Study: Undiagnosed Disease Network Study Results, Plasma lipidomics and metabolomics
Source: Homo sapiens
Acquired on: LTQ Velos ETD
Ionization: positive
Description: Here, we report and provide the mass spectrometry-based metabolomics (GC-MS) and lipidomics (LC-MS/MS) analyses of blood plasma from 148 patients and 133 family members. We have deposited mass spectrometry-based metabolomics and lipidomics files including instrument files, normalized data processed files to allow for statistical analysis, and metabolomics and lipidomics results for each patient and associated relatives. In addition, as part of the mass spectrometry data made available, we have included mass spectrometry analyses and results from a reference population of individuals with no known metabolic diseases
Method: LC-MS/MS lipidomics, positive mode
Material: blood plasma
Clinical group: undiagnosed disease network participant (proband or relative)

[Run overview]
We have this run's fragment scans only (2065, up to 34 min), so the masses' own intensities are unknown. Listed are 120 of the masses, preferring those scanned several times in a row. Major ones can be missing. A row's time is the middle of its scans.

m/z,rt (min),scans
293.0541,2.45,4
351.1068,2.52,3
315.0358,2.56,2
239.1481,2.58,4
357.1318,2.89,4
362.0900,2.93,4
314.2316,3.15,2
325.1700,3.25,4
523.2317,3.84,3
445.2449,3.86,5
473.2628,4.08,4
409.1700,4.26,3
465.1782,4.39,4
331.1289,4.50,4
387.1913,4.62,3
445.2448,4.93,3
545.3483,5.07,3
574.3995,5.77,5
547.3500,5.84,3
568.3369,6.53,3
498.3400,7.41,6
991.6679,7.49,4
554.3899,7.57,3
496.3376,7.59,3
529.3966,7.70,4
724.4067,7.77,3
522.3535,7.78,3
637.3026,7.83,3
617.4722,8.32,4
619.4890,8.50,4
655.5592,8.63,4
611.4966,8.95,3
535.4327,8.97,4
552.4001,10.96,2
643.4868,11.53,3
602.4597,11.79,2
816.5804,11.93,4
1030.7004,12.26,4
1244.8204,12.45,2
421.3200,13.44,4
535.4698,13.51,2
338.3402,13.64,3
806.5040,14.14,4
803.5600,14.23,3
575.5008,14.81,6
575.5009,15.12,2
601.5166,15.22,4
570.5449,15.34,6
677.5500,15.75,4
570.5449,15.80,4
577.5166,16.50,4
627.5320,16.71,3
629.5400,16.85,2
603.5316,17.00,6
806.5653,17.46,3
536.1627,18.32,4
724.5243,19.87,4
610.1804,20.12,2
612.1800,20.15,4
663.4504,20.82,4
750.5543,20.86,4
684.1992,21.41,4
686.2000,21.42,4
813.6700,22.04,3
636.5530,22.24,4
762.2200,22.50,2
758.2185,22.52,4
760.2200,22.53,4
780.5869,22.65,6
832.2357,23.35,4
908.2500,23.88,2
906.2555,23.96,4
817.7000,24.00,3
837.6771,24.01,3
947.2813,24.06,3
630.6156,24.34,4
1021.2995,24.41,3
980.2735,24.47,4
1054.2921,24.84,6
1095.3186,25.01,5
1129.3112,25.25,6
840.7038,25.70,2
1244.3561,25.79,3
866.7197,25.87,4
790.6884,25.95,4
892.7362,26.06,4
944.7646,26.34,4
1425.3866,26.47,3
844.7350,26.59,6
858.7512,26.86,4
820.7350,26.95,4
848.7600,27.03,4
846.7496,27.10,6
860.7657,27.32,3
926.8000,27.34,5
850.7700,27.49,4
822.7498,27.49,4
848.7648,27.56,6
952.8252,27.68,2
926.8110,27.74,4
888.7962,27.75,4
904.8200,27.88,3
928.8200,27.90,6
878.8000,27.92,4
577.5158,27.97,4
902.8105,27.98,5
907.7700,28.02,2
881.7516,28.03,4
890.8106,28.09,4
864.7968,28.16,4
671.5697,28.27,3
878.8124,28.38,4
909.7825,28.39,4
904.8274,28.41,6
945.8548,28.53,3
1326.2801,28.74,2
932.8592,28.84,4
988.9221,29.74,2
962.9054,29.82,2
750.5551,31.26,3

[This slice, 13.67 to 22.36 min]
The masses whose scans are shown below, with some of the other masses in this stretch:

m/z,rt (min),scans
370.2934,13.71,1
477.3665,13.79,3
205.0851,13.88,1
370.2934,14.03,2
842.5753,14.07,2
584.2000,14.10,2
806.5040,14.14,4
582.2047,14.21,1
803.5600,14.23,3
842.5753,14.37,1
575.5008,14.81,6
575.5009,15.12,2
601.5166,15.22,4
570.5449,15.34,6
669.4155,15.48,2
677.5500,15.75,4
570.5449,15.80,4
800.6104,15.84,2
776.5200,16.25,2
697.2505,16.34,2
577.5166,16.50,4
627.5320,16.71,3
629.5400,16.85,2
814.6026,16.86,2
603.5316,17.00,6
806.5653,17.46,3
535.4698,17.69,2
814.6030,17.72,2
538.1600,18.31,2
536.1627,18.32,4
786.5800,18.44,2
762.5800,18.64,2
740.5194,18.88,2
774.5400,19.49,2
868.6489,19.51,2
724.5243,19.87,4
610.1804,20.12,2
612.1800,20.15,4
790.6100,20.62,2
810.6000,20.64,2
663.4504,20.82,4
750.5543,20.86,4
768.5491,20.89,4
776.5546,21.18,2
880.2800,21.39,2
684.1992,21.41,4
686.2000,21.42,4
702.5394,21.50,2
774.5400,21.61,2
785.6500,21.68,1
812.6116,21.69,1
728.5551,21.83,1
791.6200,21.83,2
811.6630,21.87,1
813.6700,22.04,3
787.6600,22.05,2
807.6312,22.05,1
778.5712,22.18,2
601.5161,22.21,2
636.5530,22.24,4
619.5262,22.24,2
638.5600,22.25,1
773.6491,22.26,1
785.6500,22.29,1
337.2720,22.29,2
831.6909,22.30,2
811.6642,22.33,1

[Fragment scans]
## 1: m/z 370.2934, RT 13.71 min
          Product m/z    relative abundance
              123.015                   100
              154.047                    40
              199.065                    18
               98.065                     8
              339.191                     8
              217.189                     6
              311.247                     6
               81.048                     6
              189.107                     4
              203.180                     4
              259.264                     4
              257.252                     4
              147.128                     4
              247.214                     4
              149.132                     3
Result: Tentative composition C21H40NO4+. Some main peaks are unassigned, so the spectrum may be mixed.

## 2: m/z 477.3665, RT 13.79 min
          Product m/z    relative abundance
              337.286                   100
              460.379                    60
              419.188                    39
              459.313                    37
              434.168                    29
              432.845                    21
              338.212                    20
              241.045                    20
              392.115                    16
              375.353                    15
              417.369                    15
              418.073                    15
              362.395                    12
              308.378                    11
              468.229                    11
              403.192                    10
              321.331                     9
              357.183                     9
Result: Tentative composition C28H49N2O4+. A better scan would help confirm this. Some main peaks are unassigned, so the spectrum may be mixed.

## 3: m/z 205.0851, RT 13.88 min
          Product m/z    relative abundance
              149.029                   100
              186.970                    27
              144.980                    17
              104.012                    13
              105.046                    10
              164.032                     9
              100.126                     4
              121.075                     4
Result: Composition C12H13O3+; not identified further. A better scan would help confirm this. Some main peaks are unassigned, so the spectrum may be mixed.

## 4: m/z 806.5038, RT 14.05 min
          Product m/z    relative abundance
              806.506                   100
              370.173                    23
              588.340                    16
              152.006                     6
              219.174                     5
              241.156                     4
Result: Tentatively CC(C)Cc1cc(Cn2c(=O)n(Cc3cc(CC(C)C)c(O)c(C(C)(C)C)c3)c(=O)n(Cc3cc(CC(C)C)c(O)c(C(C)(C)C)c3)c2=O)cc(C(C)(C)C)c1O or a related isomer (C48H69N3O6, [M+Na]+). Likely class: Benzene and substituted derivatives.
Peak assignments: 152.006: C3H3N3NaO3+ | 219.174: C15H23O+ | 241.156: C15H22NaO+ | 370.173: C18H25N3NaO4+ | 806.506: C48H69N3NaO6+ (precursor)

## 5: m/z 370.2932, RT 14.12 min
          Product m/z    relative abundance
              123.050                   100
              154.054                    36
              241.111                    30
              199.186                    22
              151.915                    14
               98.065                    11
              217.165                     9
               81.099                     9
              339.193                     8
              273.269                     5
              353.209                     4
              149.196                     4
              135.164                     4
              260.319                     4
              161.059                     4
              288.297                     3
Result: Tentative composition C21H40NO4+. Some main peaks are unassigned, so the spectrum may be mixed.

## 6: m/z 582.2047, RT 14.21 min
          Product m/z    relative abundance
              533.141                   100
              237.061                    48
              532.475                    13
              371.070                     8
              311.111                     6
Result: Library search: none. Ranked ion formulas (unconfirmed): C25H38NNaO11P+ 0.15.

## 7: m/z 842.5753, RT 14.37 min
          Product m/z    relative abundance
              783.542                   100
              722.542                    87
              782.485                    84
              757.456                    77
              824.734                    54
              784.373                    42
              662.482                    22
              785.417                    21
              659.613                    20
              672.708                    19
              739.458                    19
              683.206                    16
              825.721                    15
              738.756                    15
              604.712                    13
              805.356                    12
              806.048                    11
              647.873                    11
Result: Tentative composition C50H76N5O6+. Another ion of the same compound would help confirm this.

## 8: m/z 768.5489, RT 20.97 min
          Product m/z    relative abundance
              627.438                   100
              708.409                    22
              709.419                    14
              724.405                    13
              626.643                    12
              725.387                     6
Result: Tentative composition C43H79NO8P+. Likely class: Glycerophospholipids. A better scan would help confirm this.
Peak assignments: 627.438: C35H64O7P+

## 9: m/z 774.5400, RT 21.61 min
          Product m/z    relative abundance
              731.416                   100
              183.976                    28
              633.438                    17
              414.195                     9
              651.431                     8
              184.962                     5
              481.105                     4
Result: Tentative composition C43H78NNaO7P+. A better scan would help confirm this. Some main peaks are unassigned, so the spectrum may be mixed.

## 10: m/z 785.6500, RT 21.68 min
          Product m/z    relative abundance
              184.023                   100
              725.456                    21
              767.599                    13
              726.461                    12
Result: Tentative composition C45H90N2O6P+.

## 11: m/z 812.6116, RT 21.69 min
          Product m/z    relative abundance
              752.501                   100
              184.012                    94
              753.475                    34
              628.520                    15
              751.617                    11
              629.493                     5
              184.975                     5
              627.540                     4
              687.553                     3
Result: Tentative composition C46H87NO8P+. A better scan would help confirm this. Some main peaks are unassigned, so the spectrum may be mixed.

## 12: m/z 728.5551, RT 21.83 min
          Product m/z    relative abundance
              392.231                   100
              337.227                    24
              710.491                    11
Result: Tentative composition C41H79NO7P+. Likely class: Glycerophospholipids. A better scan would help confirm this.

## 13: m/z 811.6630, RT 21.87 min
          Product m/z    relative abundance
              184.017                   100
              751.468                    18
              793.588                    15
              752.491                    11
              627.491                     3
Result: Composition C47H92N2O6P+; not identified further. A better scan would help confirm this.

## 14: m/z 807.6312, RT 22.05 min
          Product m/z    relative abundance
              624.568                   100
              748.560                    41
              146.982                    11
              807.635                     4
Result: Tentatively the lipid SM 40:2;O2 (C45H89N2O6P, [M+Na]+).
Peak assignments: 146.982: C2H5NaO4P+ | 748.560: C42H80NNaO6P+ loss of C3H9N | 807.635: C45H89N2NaO6P+ (precursor)

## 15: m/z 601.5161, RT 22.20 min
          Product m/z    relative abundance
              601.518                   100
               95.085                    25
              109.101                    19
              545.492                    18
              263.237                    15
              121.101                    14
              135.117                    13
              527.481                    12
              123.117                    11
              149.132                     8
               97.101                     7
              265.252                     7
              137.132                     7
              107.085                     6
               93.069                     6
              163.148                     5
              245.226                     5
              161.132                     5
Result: Tentative composition C39H69O4+.
Peak assignments: 93.069: C7H9+ | 95.085: C7H11+ | 97.101: C7H13+ | 107.085: C8H11+ | 109.101: C8H13+ | 121.101: C9H13+ | 123.117: C9H15+ | 135.117: C10H15+ | 137.132: C10H17+ | 149.132: C11H17+ | 161.132: C12H17+ | 163.148: C12H19+ | 245.226: C18H29+ | 263.237: C18H31O+ | 265.252: C18H33O+ | 527.481: C36H63O2+ loss of C3H6O2 | 545.492: C36H65O3+ loss of C3H4O | 601.518: C39H69O4+ (precursor)

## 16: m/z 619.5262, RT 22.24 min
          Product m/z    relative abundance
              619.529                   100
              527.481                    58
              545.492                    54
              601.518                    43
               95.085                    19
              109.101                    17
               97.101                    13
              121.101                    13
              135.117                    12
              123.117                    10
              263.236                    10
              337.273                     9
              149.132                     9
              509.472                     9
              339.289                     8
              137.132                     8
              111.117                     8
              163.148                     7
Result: Ion C39H71O5+, likely [M+H]+ of C39H70O5; structure open.
Peak assignments: 95.085: C7H11+ | 97.101: C7H13+ | 109.101: C8H13+ | 111.117: C8H15+ | 121.101: C9H13+ | 123.117: C9H15+ | 135.117: C10H15+ | 137.132: C10H17+ | 149.132: C11H17+ | 163.148: C12H19+ | 263.236: C18H31O+ | 337.273: C21H37O3+ | 339.289: C21H39O3+ | 509.472: C36H61O+ | 527.481: C36H63O2+ loss of C3H8O3 | 545.492: C36H65O3+ loss of C3H6O2 | 601.518: C39H69O4+ loss of H2O | 619.529: C39H71O5+ (precursor)

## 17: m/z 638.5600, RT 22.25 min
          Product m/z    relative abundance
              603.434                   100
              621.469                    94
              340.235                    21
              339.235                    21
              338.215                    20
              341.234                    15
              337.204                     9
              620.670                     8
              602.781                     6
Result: Likely inorganic or metal-containing ion. A better scan would help confirm this.

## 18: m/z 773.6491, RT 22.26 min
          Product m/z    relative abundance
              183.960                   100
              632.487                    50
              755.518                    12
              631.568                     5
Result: Tentative composition C44H90N2O6P+. Some main peaks are unassigned, so the spectrum may be mixed.

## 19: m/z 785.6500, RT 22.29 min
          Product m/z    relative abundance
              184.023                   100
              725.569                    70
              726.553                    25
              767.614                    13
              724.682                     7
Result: Tentative composition C45H90N2O6P+.

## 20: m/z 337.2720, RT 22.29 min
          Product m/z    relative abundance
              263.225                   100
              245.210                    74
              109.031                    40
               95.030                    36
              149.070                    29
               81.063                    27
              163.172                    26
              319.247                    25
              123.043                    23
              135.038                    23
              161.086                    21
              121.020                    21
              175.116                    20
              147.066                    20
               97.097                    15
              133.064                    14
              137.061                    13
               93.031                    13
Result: Tentative composition C21H37O3+. Some main peaks are unassigned, so the spectrum may be mixed.

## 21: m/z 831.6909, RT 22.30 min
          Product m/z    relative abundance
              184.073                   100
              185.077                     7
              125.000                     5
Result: Ion C47H96N2O7P+, likely [M+H]+ of C47H95N2O7P; structure open.
Peak assignments: 125.000: C2H6O4P+ | 184.073: C5H15NO4P+

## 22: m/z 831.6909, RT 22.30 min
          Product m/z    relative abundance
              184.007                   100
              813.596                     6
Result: Ion C47H96N2O7P+, likely [M+H]+ of C47H95N2O7P; structure open. A better scan would help confirm this.

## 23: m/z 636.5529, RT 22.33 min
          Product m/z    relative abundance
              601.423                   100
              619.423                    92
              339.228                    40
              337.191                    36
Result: Appears at about the same time as scan 16, and the two masses fit one molecule, C39H70O5, as [M+H]+ there and [M+NH4]+ here. So this ion is probably C39H74NO5+.

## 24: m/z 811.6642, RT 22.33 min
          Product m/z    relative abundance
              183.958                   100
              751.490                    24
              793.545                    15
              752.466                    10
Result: Tentative composition C47H92N2O6P+. Another ion of the same compound would help confirm this. Some main peaks are unassigned, so the spectrum may be mixed.

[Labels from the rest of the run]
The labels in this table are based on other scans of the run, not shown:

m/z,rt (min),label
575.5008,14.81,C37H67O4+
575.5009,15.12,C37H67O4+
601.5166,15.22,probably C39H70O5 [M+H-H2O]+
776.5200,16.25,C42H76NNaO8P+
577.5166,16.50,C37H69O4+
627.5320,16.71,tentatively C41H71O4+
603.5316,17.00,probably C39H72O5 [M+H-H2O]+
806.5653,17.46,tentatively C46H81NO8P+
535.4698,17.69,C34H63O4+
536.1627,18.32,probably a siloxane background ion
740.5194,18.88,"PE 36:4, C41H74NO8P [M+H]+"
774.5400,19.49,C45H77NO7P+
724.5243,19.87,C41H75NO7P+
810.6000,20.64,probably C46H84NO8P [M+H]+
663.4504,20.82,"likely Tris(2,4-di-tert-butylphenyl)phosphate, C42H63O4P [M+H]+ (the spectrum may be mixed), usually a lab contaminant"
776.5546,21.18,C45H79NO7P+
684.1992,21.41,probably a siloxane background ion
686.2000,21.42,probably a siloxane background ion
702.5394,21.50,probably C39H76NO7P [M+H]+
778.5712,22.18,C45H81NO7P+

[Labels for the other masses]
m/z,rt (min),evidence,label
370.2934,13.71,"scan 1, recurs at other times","tentatively C21H40NO4+ (the spectrum may be mixed) (perhaps background, or a peak's tail)"
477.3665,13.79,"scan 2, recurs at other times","tentatively C28H49N2O4+ (the spectrum may be mixed) (perhaps background, or a peak's tail)"
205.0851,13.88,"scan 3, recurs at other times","probably C12H13O3+ (the spectrum may be mixed) (perhaps background, or a peak's tail)"
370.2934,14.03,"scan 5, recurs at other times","tentatively C21H40NO4+ (the spectrum may be mixed) (perhaps background, or a peak's tail)"
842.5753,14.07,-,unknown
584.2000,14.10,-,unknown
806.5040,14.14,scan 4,"tentatively CC(C)Cc1cc(Cn2c(=O)n(Cc3cc(CC(C)C)c(O)c(C(C)(C)C)c3)c(=O)n(Cc3cc(CC(C)C)c(O)c(C(C)(C)C)c3)c2=O)cc(C(C)(C)C)c1O or an isomer, C48H69N3O6 [M+Na]+, usually a lab contaminant"
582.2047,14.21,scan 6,unknown
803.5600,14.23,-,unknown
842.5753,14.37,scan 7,tentatively C50H76N5O6+
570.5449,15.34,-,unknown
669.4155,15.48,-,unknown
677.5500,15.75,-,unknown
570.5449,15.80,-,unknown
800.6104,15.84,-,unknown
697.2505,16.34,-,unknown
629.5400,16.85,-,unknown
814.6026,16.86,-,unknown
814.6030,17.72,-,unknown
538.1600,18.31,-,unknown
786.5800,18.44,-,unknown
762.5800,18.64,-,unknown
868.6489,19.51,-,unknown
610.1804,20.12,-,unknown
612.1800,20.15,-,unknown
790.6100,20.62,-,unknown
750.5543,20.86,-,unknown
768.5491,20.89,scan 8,tentatively C43H79NO8P+
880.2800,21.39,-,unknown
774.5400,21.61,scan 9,tentatively C43H78NNaO7P+ (the spectrum may be mixed)
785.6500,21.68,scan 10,tentatively C45H90N2O6P+
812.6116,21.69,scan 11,tentatively C46H87NO8P+ (the spectrum may be mixed)
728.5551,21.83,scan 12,tentatively C41H79NO7P+
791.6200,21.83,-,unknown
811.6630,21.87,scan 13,probably C47H92N2O6P+
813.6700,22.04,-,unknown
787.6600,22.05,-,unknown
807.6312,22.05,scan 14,"tentatively SM 40:2;O2, C45H89N2O6P [M+Na]+"
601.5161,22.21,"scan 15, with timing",probably [M+H-H2O]+ of the molecule that gives 619.5262 (C39H70O5)
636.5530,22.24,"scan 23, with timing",probably [M+NH4]+ of the molecule that gives 619.5262 (C39H70O5)
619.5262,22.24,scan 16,probably C39H70O5 [M+H]+
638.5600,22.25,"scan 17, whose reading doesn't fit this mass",unknown
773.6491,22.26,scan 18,tentatively C44H90N2O6P+ (the spectrum may be mixed)
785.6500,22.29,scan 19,tentatively C45H90N2O6P+
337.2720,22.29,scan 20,tentatively C21H37O3+ (the spectrum may be mixed)
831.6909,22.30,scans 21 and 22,probably C47H95N2O7P [M+H]+
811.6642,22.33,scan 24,tentatively C47H92N2O6P+ (the spectrum may be mixed)

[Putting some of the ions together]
- At 22.24 min, 3 masses probably come from one molecule, C39H70O5: 619.5262 [M+H]+, 636.5530 [M+NH4]+ and 601.5161 [M+H-H2O]+.